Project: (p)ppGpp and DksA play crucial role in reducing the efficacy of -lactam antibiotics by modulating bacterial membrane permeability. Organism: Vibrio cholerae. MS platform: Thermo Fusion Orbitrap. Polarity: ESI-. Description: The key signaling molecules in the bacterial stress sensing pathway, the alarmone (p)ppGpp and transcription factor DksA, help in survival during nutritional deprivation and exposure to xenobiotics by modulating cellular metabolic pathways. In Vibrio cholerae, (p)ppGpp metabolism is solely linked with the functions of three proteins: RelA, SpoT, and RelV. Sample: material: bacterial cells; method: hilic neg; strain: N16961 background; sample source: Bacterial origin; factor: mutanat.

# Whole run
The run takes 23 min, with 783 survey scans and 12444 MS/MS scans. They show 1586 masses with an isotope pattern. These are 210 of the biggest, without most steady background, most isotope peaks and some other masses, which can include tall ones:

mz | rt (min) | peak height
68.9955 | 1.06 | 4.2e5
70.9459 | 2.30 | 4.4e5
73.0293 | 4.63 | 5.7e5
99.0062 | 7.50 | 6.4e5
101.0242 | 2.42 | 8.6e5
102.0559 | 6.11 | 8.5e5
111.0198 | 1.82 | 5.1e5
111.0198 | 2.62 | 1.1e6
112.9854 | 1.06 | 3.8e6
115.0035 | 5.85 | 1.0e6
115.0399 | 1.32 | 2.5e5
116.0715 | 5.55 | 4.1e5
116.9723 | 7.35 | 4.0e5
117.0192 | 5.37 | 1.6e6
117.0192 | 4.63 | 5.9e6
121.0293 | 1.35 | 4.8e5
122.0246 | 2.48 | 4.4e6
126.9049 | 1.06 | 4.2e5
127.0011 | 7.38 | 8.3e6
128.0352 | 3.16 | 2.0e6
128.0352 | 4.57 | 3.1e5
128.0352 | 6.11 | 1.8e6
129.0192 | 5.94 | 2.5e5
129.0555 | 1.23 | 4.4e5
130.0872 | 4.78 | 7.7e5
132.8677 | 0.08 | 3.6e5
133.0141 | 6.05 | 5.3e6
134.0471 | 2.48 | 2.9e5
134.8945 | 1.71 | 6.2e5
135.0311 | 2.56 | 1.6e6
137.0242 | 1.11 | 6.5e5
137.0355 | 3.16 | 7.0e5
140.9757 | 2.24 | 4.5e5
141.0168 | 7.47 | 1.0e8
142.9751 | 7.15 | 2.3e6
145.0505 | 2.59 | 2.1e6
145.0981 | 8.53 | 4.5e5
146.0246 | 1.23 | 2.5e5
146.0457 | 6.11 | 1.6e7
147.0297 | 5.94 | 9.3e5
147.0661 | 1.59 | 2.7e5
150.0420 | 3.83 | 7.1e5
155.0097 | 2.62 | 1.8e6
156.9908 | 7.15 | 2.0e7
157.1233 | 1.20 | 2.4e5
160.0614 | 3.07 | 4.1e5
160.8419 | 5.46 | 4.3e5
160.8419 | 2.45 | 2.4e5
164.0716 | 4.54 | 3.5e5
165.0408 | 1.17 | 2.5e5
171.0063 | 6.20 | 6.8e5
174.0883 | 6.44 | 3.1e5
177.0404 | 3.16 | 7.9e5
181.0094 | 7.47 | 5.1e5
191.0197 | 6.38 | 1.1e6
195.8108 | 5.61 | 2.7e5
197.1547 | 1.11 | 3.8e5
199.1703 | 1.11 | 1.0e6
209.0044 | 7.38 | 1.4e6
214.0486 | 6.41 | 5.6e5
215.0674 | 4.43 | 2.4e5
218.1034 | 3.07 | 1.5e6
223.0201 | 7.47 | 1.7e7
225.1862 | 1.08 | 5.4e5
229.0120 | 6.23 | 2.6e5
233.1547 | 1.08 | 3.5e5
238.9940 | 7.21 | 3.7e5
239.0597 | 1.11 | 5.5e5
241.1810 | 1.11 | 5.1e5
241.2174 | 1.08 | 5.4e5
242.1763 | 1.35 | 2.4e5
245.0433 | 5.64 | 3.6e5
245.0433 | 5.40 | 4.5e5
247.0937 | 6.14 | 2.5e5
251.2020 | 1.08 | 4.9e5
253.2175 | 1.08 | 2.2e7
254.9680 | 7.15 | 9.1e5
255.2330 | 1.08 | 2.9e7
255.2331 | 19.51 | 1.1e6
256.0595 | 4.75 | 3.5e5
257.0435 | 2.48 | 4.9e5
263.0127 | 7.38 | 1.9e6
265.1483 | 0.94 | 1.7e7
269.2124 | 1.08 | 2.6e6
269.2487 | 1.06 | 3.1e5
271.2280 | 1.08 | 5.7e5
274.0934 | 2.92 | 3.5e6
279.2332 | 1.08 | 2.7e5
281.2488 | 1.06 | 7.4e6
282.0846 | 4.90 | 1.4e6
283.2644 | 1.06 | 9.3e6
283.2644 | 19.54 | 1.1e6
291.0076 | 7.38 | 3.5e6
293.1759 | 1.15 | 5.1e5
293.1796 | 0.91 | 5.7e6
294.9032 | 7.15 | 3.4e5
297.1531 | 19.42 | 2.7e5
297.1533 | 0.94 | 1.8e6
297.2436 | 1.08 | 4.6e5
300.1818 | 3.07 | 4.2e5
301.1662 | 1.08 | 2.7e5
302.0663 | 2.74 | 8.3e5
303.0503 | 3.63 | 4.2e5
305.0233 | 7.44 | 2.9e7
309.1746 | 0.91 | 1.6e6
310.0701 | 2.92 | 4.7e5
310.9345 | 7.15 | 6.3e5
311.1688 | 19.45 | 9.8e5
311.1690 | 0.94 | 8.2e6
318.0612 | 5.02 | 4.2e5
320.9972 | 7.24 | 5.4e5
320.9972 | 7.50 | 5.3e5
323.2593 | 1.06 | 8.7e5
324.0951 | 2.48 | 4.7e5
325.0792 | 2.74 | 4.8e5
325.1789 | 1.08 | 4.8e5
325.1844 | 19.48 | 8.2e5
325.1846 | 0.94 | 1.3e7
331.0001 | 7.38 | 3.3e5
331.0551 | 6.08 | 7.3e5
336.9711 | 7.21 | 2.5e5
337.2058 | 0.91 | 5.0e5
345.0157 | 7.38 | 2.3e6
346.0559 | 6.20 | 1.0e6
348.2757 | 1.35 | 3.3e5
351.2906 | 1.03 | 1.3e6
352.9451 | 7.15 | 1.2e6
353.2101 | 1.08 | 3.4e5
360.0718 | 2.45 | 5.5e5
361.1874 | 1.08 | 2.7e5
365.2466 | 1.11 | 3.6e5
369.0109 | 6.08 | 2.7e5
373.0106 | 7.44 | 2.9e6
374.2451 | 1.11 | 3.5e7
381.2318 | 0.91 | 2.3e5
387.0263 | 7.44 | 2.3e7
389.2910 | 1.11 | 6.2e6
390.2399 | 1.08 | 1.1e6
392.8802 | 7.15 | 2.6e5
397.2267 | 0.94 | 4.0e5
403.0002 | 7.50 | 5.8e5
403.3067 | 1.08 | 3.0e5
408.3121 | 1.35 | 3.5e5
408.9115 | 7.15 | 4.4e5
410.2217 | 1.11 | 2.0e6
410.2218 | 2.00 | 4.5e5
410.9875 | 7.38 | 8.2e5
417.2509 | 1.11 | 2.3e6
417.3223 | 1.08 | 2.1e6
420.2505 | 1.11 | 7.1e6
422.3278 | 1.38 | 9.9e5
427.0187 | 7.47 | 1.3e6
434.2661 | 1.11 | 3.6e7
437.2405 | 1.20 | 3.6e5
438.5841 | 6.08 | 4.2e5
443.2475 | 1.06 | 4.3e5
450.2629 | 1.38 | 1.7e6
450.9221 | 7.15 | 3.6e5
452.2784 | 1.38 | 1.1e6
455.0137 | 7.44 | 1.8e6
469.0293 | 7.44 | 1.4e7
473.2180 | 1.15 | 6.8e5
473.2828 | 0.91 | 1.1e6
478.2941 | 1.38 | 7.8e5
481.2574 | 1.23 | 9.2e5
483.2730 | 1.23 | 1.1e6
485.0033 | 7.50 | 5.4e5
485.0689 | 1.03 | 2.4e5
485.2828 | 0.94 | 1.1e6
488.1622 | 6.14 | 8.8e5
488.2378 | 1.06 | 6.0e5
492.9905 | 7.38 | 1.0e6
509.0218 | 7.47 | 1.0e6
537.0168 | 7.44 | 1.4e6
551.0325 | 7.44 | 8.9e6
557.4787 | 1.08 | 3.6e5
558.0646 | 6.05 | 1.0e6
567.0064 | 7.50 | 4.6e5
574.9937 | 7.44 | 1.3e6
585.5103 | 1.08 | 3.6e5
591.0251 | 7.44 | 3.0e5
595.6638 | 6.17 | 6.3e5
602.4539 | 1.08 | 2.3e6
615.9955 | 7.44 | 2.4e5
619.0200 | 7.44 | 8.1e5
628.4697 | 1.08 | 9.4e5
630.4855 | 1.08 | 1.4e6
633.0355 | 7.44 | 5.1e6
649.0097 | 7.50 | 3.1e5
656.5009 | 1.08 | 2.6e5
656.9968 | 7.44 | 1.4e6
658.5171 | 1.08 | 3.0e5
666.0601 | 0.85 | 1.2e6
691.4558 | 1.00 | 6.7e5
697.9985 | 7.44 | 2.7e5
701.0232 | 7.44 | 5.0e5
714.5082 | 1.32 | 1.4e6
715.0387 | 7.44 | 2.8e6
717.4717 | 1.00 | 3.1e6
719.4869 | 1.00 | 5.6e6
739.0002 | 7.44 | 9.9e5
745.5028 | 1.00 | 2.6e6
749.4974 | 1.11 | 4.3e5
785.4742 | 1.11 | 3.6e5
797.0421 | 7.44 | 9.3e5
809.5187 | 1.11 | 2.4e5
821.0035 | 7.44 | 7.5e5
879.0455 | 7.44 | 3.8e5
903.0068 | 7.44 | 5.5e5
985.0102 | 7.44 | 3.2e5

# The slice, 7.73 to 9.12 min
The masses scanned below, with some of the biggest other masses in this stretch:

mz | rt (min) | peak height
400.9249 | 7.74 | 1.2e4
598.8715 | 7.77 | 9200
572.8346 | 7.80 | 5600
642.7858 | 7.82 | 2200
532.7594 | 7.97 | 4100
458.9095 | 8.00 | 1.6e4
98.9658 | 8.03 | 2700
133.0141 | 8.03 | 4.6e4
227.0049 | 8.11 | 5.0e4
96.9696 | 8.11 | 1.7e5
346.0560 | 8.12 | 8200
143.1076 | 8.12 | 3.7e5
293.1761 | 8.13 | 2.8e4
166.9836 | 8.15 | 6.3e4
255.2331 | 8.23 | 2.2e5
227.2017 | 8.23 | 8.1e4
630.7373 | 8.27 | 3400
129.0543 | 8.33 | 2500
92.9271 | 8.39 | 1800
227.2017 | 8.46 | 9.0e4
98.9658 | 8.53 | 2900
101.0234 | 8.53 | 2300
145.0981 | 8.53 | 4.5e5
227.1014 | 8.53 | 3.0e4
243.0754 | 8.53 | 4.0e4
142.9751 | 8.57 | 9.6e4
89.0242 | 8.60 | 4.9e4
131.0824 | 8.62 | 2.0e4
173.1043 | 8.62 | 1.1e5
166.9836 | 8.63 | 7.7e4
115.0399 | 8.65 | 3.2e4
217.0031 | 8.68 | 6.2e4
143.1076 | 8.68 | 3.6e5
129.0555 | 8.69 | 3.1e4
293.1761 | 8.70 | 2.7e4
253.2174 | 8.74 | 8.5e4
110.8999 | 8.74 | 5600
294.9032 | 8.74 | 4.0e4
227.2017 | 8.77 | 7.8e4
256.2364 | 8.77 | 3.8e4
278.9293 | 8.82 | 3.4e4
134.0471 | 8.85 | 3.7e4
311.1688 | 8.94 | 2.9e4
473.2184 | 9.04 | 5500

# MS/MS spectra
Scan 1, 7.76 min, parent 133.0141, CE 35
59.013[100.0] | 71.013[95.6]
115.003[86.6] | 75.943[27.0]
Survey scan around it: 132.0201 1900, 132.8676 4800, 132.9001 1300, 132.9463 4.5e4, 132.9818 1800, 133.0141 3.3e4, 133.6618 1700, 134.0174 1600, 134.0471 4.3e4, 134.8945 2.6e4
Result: The ion is C4H5O5-.
Assigned peaks:
  59.013: C2H3O2-
  71.013: C3H3O2-
  115.003: C4H3O4-

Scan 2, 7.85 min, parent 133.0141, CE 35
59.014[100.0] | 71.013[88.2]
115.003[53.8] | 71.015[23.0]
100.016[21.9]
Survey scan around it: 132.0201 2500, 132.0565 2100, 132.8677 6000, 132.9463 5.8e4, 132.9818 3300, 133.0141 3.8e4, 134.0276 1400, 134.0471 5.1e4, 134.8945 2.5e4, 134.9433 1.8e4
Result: The ion is C4H5O5-.
Assigned peaks:
  59.014: C2H3O2-
  71.013: C3H3O2-
  115.003: C4H3O4-

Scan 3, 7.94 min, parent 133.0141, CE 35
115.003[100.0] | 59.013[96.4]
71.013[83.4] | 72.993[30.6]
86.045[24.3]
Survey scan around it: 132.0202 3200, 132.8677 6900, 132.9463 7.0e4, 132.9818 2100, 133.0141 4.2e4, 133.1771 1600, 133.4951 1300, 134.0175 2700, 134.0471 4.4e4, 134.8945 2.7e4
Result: The ion is C4H5O5-.
Assigned peaks:
  59.013: C2H3O2-
  71.013: C3H3O2-
  72.993: C2HO3-
  115.003: C4H3O4-

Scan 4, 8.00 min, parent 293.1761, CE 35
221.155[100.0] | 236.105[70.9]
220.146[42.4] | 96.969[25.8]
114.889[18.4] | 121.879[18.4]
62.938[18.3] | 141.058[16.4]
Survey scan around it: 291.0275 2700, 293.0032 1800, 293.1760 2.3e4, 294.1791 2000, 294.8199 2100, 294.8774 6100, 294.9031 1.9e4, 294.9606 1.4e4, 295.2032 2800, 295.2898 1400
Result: The ion is C17H25O4-.
Assigned peaks:
  220.146: C14H20O2-•
  221.155: C14H21O2-
  236.105: C13H16O4-•

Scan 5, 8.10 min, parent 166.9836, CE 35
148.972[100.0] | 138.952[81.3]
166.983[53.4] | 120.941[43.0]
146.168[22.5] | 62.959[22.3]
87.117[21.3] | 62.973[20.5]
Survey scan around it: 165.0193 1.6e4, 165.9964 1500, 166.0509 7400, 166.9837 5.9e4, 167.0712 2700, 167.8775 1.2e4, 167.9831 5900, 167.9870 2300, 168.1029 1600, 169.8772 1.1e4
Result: Precursor loses H2O to 148.972, C2H4 to 138.952, C2H6O to 120.941.

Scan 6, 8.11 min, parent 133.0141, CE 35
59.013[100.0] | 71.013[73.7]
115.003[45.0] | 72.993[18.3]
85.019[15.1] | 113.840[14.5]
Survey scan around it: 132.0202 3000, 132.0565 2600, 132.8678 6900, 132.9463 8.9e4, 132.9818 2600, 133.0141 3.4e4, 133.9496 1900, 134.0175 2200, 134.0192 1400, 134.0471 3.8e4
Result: The ion is C4H5O5-.
Assigned peaks:
  59.013: C2H3O2-
  71.013: C3H3O2-
  72.993: C2HO3-
  115.003: C4H3O4-

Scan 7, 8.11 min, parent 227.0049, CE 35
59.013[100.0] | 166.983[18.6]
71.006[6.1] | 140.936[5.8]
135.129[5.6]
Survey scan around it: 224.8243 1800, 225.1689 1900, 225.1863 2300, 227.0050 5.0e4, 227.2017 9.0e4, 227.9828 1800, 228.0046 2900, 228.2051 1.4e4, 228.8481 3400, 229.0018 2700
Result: No annotation. The spectrum may be mixed.

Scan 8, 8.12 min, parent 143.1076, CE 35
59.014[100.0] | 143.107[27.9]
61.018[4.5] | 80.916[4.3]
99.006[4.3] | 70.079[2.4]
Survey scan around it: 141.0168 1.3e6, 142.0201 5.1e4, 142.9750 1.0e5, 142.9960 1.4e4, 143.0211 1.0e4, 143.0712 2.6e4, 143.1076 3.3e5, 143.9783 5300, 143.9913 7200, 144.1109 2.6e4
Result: Ion C8H15O2-, likely [M-H]- of C8H16O2; structure open.
Assigned peaks:
  59.014: C2H3O2-
  143.107: C8H15O2- precursor
Chance of each structure for C8H16O2 [M-H]-:
  octanoate, CCCCCCCC(=O)O (27%)
  Hexyl acetate, CCCCCCOC(C)=O (6%)
  not listed (67%)

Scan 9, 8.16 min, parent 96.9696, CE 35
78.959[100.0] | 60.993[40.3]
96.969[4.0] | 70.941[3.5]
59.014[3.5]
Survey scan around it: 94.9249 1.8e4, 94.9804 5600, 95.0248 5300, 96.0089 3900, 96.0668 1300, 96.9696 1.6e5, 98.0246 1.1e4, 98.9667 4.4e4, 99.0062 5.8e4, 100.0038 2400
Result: The ion is H2O4P-. May be an in-source fragment.
Assigned peaks:
  78.959: O3P-
  96.969: H2O4P- precursor

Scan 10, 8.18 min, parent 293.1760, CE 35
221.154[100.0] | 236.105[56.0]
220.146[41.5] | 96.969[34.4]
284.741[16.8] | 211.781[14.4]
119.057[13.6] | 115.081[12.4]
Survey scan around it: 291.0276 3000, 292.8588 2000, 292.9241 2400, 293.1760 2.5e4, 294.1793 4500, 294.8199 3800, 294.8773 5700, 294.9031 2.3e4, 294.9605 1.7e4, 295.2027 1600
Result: The ion is C17H25O4-.
Assigned peaks:
  220.146: C14H20O2-•
  221.154: C14H21O2-
  236.105: C13H16O4-•

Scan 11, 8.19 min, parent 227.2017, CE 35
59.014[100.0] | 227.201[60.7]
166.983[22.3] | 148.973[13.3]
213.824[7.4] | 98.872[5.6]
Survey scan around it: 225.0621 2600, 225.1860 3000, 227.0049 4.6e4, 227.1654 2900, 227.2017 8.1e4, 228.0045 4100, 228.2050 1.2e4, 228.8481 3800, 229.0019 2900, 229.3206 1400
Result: Ion C14H27O2-, likely [M-H]- of C14H28O2; structure open.
Assigned peaks:
  59.014: C2H3O2-
  227.201: C14H27O2- precursor
Chance of each structure for C14H28O2 [M-H]-:
  Dodecyl acetate, CCCCCCCCCCCCOC(C)=O (11%)
  Myristic acid, CCCCCCCCCCCCCC(=O)O (10%)
  not listed (79%)

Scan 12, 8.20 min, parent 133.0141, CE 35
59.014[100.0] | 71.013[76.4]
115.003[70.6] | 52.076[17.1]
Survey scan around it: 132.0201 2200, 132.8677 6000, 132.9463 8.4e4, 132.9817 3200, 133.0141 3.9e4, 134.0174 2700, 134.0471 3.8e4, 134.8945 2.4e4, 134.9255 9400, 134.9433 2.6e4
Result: The ion is C4H5O5-.
Assigned peaks:
  59.014: C2H3O2-
  71.013: C3H3O2-
  115.003: C4H3O4-

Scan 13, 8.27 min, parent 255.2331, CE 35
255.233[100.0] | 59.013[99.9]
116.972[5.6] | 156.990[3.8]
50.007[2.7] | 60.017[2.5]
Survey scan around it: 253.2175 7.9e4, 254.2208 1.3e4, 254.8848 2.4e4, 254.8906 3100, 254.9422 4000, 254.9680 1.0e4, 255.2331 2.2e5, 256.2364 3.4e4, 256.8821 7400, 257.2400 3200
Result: Ion C16H31O2-, likely [M-H]- of C16H32O2; structure open. Class: Fatty Acyls.
Assigned peaks:
  59.013: C2H3O2-
  255.233: C16H31O2- precursor

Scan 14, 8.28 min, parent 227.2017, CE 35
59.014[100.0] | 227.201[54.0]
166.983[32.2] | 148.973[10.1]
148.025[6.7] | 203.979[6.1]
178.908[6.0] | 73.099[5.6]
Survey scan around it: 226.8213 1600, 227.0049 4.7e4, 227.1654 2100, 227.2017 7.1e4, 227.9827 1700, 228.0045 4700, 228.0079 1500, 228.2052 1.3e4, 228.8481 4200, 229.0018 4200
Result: Ion C14H27O2-, likely [M-H]- of C14H28O2; structure open.
Assigned peaks:
  59.014: C2H3O2-
  227.201: C14H27O2- precursor
Chance of each structure for C14H28O2 [M-H]-:
  Dodecyl acetate, CCCCCCCCCCCCOC(C)=O (11%)
  Myristic acid, CCCCCCCCCCCCCC(=O)O (10%)
  not listed (79%)

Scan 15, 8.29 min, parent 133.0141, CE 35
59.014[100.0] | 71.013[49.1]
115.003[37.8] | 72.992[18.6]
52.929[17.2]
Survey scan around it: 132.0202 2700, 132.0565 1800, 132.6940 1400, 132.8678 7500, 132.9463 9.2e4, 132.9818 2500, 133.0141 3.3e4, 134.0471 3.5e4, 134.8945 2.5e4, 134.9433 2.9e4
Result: The ion is C4H5O5-.
Assigned peaks:
  59.014: C2H3O2-
  71.013: C3H3O2-
  72.992: C2HO3-
  115.003: C4H3O4-

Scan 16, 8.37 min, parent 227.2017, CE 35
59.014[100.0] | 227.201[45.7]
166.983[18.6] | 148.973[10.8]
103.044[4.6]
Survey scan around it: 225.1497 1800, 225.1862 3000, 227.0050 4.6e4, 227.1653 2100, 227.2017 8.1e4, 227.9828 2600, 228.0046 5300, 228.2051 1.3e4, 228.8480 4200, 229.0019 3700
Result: Ion C14H27O2-, likely [M-H]- of C14H28O2; structure open.
Assigned peaks:
  59.014: C2H3O2-
  227.201: C14H27O2- precursor
Chance of each structure for C14H28O2 [M-H]-:
  Dodecyl acetate, CCCCCCCCCCCCOC(C)=O (11%)
  Myristic acid, CCCCCCCCCCCCCC(=O)O (10%)
  not listed (79%)

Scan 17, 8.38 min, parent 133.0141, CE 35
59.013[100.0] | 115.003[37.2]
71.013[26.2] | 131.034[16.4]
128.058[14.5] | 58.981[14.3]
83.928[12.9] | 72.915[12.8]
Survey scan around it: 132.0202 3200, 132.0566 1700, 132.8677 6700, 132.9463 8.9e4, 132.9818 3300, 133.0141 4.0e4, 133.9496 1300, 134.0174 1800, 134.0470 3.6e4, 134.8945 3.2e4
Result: The ion is C4H5O5-.
Assigned peaks:
  59.013: C2H3O2-
  71.013: C3H3O2-
  115.003: C4H3O4-

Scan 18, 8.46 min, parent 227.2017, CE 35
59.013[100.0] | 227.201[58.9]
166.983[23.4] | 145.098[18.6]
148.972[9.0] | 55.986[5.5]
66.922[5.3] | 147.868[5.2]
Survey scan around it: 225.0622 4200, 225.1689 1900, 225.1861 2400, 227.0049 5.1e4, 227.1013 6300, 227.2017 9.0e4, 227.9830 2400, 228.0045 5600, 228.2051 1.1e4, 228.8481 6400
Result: Ion C14H27O2-, likely [M-H]- of C14H28O2; structure open. Class: Fatty Acyls.
Assigned peaks:
  59.013: C2H3O2-
  227.201: C14H27O2- precursor
Chance of each structure for C14H28O2 [M-H]-:
  Dodecyl acetate, CCCCCCCCCCCCOC(C)=O (11%)
  Myristic acid, CCCCCCCCCCCCCC(=O)O (10%)
  not listed (79%)

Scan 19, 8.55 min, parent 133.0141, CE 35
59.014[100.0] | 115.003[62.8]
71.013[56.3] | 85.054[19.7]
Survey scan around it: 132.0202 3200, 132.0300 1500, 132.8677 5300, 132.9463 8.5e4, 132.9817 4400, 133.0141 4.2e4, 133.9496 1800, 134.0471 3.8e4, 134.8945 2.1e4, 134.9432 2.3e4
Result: The ion is C4H5O5-.
Assigned peaks:
  59.014: C2H3O2-
  71.013: C3H3O2-
  115.003: C4H3O4-

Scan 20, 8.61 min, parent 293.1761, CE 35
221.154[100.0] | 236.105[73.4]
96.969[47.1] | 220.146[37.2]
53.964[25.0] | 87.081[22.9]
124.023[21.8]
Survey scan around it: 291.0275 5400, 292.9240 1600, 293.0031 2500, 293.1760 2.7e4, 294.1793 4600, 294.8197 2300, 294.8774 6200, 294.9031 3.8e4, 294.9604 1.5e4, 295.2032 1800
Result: The ion is C17H25O4-.
Assigned peaks:
  87.081: C5H11O-
  220.146: C14H20O2-•
  221.154: C14H21O2-
  236.105: C13H16O4-•

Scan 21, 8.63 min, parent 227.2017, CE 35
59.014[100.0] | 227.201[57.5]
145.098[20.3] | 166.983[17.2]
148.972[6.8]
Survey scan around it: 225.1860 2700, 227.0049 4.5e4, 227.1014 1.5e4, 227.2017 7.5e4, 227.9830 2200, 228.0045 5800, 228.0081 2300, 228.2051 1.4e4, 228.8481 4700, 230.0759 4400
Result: Ion C14H27O2-, likely [M-H]- of C14H28O2; structure open. Class: Fatty Acyls.
Assigned peaks:
  59.014: C2H3O2-
  227.201: C14H27O2- precursor
Chance of each structure for C14H28O2 [M-H]-:
  Dodecyl acetate, CCCCCCCCCCCCOC(C)=O (11%)
  Myristic acid, CCCCCCCCCCCCCC(=O)O (10%)
  not listed (79%)

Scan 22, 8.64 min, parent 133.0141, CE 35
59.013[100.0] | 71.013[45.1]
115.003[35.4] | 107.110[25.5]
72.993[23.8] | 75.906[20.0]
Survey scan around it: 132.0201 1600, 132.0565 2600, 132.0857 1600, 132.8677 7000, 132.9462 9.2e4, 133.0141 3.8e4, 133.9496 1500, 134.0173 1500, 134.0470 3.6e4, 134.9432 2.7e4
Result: The ion is C4H5O5-.
Assigned peaks:
  59.013: C2H3O2-
  71.013: C3H3O2-
  72.993: C2HO3-
  115.003: C4H3O4-

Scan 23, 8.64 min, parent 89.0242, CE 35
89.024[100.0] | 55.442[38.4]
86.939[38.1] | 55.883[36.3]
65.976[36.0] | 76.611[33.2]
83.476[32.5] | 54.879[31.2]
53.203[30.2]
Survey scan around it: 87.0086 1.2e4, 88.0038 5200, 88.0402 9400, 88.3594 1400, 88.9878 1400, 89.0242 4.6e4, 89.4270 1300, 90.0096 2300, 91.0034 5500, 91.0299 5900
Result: The ion is C3H5O3-. This scan alone may not settle the call. Some main peaks are unassigned, so the spectrum may be mixed.

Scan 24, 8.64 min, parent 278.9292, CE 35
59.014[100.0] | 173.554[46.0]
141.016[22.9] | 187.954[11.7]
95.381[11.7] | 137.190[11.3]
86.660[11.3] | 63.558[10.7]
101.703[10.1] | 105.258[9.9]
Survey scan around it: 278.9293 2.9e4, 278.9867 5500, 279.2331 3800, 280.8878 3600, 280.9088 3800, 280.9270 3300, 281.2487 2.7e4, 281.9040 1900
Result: Likely salt cluster ion: C4H6O8ClNaK-. This scan alone may not settle the call.

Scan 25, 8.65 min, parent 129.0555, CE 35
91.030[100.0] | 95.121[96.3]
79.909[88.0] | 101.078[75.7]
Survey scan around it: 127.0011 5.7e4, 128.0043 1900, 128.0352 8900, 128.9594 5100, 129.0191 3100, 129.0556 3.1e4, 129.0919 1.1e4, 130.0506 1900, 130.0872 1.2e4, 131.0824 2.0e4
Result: The ion is C6H9O3-. This scan alone may not settle the call. Some main peaks are unassigned, so the spectrum may be mixed.

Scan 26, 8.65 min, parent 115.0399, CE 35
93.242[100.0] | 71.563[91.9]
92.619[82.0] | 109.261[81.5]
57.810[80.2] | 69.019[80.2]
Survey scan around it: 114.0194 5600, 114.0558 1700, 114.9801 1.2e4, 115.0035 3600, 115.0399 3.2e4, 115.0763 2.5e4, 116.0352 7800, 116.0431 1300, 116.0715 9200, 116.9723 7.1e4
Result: Best ion formula, uncertain: C5H7O3-. This scan alone may not settle the call. Some main peaks are unassigned, so the spectrum may be mixed. The spectrum may be mixed.

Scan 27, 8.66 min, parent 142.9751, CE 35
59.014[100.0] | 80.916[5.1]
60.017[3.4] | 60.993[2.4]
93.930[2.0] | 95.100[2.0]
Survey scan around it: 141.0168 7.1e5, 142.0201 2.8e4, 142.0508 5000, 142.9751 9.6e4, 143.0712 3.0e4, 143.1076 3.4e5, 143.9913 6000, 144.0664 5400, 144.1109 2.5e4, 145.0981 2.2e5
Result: Best ion formula, uncertain: C2H4ClO5-. This ion alone may not settle the call. The spectrum may be mixed.

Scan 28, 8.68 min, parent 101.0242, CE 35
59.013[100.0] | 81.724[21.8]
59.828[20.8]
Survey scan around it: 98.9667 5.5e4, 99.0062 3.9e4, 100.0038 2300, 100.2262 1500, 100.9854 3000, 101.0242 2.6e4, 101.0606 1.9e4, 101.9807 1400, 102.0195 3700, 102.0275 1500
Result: Ion C4H5O3-, likely [M-H]- of C4H6O3; structure open. This scan alone may not settle the call.
Assigned peaks:
  59.013: C2H3O2-
Chance of each structure for C4H6O3 [M-H]-:
  Acetic anhydride, CC(=O)OC(C)=O (18%)
  3,4-dihydroxybut-3-en-2-one, CC(=O)C(O)=CO (15%)
  Methyl pyruvate, COC(=O)C(C)=O (3%)
  not listed (64%)

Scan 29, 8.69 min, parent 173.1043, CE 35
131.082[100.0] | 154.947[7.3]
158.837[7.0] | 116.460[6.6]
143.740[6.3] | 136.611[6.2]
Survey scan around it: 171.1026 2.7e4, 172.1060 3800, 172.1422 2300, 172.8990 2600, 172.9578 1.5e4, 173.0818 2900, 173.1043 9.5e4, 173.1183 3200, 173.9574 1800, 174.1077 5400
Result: Ion C6H13N4O2-, likely [M-H]- of C6H14N4O2; structure open.
Assigned peaks:
  131.082: C5H11N2O2-
Chance of each structure for C6H14N4O2 [M-H]-:
  Arginine, NC(N)=NCCCC(N)C(=O)O (32%)
  not listed (68%)

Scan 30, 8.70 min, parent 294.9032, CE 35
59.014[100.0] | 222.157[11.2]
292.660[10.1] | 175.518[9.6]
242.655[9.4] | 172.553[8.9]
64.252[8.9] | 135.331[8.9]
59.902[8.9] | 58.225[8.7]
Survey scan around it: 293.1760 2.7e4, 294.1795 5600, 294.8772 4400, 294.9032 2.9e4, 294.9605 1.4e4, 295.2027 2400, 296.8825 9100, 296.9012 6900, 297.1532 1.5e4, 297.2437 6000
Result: Likely salt cluster ion: C4H6O8ClK2-. This scan alone may not settle the call.

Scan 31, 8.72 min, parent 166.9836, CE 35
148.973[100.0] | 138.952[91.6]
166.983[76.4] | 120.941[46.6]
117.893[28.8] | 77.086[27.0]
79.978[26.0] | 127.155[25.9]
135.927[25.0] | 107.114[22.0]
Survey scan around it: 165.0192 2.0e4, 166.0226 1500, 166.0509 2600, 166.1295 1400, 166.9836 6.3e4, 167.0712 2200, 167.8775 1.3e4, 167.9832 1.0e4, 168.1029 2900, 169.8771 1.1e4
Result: Reads as inorganic or metal-containing ion.

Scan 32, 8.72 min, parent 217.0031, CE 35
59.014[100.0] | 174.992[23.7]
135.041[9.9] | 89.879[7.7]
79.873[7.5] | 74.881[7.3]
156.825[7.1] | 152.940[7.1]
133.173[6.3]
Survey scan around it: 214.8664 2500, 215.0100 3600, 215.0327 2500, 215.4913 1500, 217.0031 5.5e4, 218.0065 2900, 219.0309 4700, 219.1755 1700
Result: Formula candidates: C4H11O6P2-, score 0.16. Precursor loses C2H2O to 174.992.

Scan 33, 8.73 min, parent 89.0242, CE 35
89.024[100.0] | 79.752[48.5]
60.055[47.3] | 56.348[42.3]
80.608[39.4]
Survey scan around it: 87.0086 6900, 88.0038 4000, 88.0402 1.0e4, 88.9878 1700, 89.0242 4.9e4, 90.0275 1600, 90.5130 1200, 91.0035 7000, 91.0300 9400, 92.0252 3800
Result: The ion is C3H5O3-. This scan alone may not settle the call. Some main peaks are unassigned, so the spectrum may be mixed.

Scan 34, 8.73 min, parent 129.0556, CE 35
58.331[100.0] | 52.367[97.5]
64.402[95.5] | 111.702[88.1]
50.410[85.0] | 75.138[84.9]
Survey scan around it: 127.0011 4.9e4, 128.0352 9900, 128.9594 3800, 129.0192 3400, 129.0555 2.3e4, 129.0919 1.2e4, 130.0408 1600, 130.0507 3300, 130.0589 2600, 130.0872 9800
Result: Best ion formula, uncertain: C6H9O3-. This scan alone may not settle the call. Some main peaks are unassigned, so the spectrum may be mixed.

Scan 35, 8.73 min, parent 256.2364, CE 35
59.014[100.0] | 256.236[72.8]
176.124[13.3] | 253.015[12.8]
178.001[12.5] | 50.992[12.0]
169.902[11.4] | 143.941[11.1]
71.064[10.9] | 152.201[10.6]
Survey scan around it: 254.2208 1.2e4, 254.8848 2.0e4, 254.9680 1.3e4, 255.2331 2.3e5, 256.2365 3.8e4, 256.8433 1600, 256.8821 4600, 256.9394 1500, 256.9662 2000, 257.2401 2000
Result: The ion is C16H31O2-. What was isolated is the M+1 isotope of that ion.

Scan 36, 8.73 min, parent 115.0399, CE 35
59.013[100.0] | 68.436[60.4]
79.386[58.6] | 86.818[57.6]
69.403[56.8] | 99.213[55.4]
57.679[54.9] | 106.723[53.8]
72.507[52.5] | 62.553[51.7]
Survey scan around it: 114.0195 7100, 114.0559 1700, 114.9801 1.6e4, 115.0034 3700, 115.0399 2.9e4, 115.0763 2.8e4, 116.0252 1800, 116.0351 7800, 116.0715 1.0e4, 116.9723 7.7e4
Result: The ion is C5H7O3-. This scan alone may not settle the call. Some main peaks are unassigned, so the spectrum may be mixed. The spectrum may be mixed.

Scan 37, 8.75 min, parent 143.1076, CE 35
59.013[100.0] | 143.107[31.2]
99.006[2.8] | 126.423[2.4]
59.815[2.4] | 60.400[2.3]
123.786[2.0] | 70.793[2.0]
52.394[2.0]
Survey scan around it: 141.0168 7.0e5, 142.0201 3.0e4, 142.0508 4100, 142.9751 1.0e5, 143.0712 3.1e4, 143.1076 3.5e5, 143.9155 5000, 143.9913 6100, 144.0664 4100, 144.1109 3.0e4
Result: The ion is C8H15O2-.
Assigned peaks:
  59.013: C2H3O2-
  143.107: C8H15O2- precursor

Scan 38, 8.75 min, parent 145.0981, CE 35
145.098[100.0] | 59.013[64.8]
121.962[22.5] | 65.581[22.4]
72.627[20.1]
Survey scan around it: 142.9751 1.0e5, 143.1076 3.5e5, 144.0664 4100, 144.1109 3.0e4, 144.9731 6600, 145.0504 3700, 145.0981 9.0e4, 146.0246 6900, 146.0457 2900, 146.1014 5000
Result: The ion is C6H13N2O2-. This scan alone may not settle the call.

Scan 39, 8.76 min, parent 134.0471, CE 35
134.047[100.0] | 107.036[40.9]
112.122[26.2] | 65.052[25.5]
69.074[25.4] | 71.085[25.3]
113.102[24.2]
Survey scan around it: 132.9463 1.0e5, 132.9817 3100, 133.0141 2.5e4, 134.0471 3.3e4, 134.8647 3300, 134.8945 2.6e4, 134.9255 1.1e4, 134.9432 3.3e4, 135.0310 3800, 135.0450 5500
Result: Best ion formula, uncertain: C5H4N5-. This scan alone may not settle the call.

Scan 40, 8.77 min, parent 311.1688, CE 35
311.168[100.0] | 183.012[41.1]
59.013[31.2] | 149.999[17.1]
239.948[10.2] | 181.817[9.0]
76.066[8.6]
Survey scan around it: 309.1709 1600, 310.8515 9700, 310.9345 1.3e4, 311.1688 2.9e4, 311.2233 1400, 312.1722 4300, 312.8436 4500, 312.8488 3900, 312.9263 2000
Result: Ion C17H27O3S-, likely [M-H]- of C17H28O3S; structure open. This scan alone may not settle the call.
Assigned peaks:
  59.013: C2H3O2-
  183.012: C8H7O3S-
  311.168: C17H27O3S- precursor
Chance of each structure for C17H28O3S [M-H]-:
  4-undecan-3-ylbenzenesulfonic acid, CCCCCCCCC(CC)c1ccc(S(=O)(=O)O)cc1 (5%)
  C11-LAS, CCCCCCC(CCCC)c1ccc(S(=O)(=O)O)cc1 (5%)
  4-undecan-4-ylbenzenesulfonic acid, CCCCCCCC(CCC)c1ccc(S(=O)(=O)O)cc1 (in silico) (3%)
  4-undecylbenzenesulfonic acid, CCCCCCCCCCCc1ccc(S(=O)(=O)O)cc1 (3%)
  not listed (84%)

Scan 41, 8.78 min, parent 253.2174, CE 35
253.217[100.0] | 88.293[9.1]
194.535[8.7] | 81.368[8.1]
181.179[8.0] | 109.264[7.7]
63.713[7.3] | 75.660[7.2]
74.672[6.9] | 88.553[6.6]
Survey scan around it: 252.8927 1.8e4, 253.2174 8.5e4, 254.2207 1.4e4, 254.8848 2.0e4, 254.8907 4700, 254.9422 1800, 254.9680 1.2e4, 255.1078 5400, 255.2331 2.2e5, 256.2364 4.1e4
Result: Best ion formula, uncertain: C16H29O2-. This scan alone may not settle the call.

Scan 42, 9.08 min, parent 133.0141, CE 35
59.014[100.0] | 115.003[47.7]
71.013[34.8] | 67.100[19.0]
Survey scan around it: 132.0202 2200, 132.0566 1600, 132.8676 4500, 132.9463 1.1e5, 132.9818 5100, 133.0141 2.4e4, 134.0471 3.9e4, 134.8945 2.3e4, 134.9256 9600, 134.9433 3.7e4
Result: The ion is C4H5O5-.
Assigned peaks:
  59.014: C2H3O2-
  71.013: C3H3O2-
  115.003: C4H3O4-

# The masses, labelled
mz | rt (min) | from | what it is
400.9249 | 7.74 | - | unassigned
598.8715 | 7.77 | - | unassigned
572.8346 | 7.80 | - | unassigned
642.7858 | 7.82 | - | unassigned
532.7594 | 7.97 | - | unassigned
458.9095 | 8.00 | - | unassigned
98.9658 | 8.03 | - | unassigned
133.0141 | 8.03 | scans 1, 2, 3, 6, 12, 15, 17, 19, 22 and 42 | C4H5O5-
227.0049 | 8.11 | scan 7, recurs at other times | unassigned (perhaps background, or a peak's tail)
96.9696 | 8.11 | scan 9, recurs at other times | probably H2O4P- (perhaps background, or a peak's tail)
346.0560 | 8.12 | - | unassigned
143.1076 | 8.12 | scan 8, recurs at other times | probably C8H16O2 [M-H]- (perhaps background, or a peak's tail)
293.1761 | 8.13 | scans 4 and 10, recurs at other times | C17H25O4- (perhaps background, or a peak's tail)
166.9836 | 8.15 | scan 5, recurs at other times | unassigned (perhaps background, or a peak's tail)
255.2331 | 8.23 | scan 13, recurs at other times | probably C16H32O2 [M-H]- (perhaps background, or a peak's tail)
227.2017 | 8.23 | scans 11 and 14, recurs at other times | probably C14H28O2 [M-H]- (perhaps background, or a peak's tail)
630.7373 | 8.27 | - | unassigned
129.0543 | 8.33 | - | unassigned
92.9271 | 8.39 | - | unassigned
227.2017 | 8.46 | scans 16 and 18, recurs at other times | probably C14H28O2 [M-H]- (perhaps background, or a peak's tail)
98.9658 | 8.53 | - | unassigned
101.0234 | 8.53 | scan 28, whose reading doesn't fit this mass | unassigned
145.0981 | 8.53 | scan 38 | probably C6H13N2O2-
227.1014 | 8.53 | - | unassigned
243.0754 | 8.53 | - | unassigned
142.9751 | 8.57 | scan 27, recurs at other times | tentatively C2H4ClO5- (the spectrum may be mixed) (perhaps background, or a peak's tail)
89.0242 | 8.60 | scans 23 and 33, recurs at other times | probably C3H5O3- (the spectrum may be mixed) (perhaps background, or a peak's tail)
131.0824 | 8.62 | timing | probably an in-source fragment of the molecule that gives 173.1043 (C6H14N4O2)
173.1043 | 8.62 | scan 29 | probably C6H14N4O2 [M-H]-
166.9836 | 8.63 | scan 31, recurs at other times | probably an inorganic or metal-containing ion (perhaps background, or a peak's tail)
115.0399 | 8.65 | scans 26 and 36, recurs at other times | tentatively C5H7O3- (the spectrum may be mixed) (perhaps background, or a peak's tail)
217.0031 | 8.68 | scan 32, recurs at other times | unassigned (perhaps background, or a peak's tail)
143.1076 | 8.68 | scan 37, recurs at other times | C8H15O2- (perhaps background, or a peak's tail)
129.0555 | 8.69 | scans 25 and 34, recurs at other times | probably C6H9O3- (the spectrum may be mixed) (perhaps background, or a peak's tail)
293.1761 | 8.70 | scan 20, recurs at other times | C17H25O4- (perhaps background, or a peak's tail)
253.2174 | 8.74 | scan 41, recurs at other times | tentatively C16H29O2- (perhaps background, or a peak's tail)
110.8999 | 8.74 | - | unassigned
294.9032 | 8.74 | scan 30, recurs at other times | probably a salt cluster ion (perhaps background, or a peak's tail)
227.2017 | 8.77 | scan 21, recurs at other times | probably C14H28O2 [M-H]- (perhaps background, or a peak's tail)
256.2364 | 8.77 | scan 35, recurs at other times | perhaps an isotope peak of C16H31O2- (perhaps background, or a peak's tail)
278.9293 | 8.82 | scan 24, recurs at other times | probably a salt cluster ion (perhaps background, or a peak's tail)
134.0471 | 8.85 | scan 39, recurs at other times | tentatively C5H4N5- (perhaps background, or a peak's tail)
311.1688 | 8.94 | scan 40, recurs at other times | probably C17H28O3S [M-H]- (perhaps background, or a peak's tail)
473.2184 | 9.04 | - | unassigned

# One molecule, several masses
- At 8.62 min, 2 masses probably come from one molecule, C6H14N4O2: 173.1043 [M-H]- and 131.0824 fragment.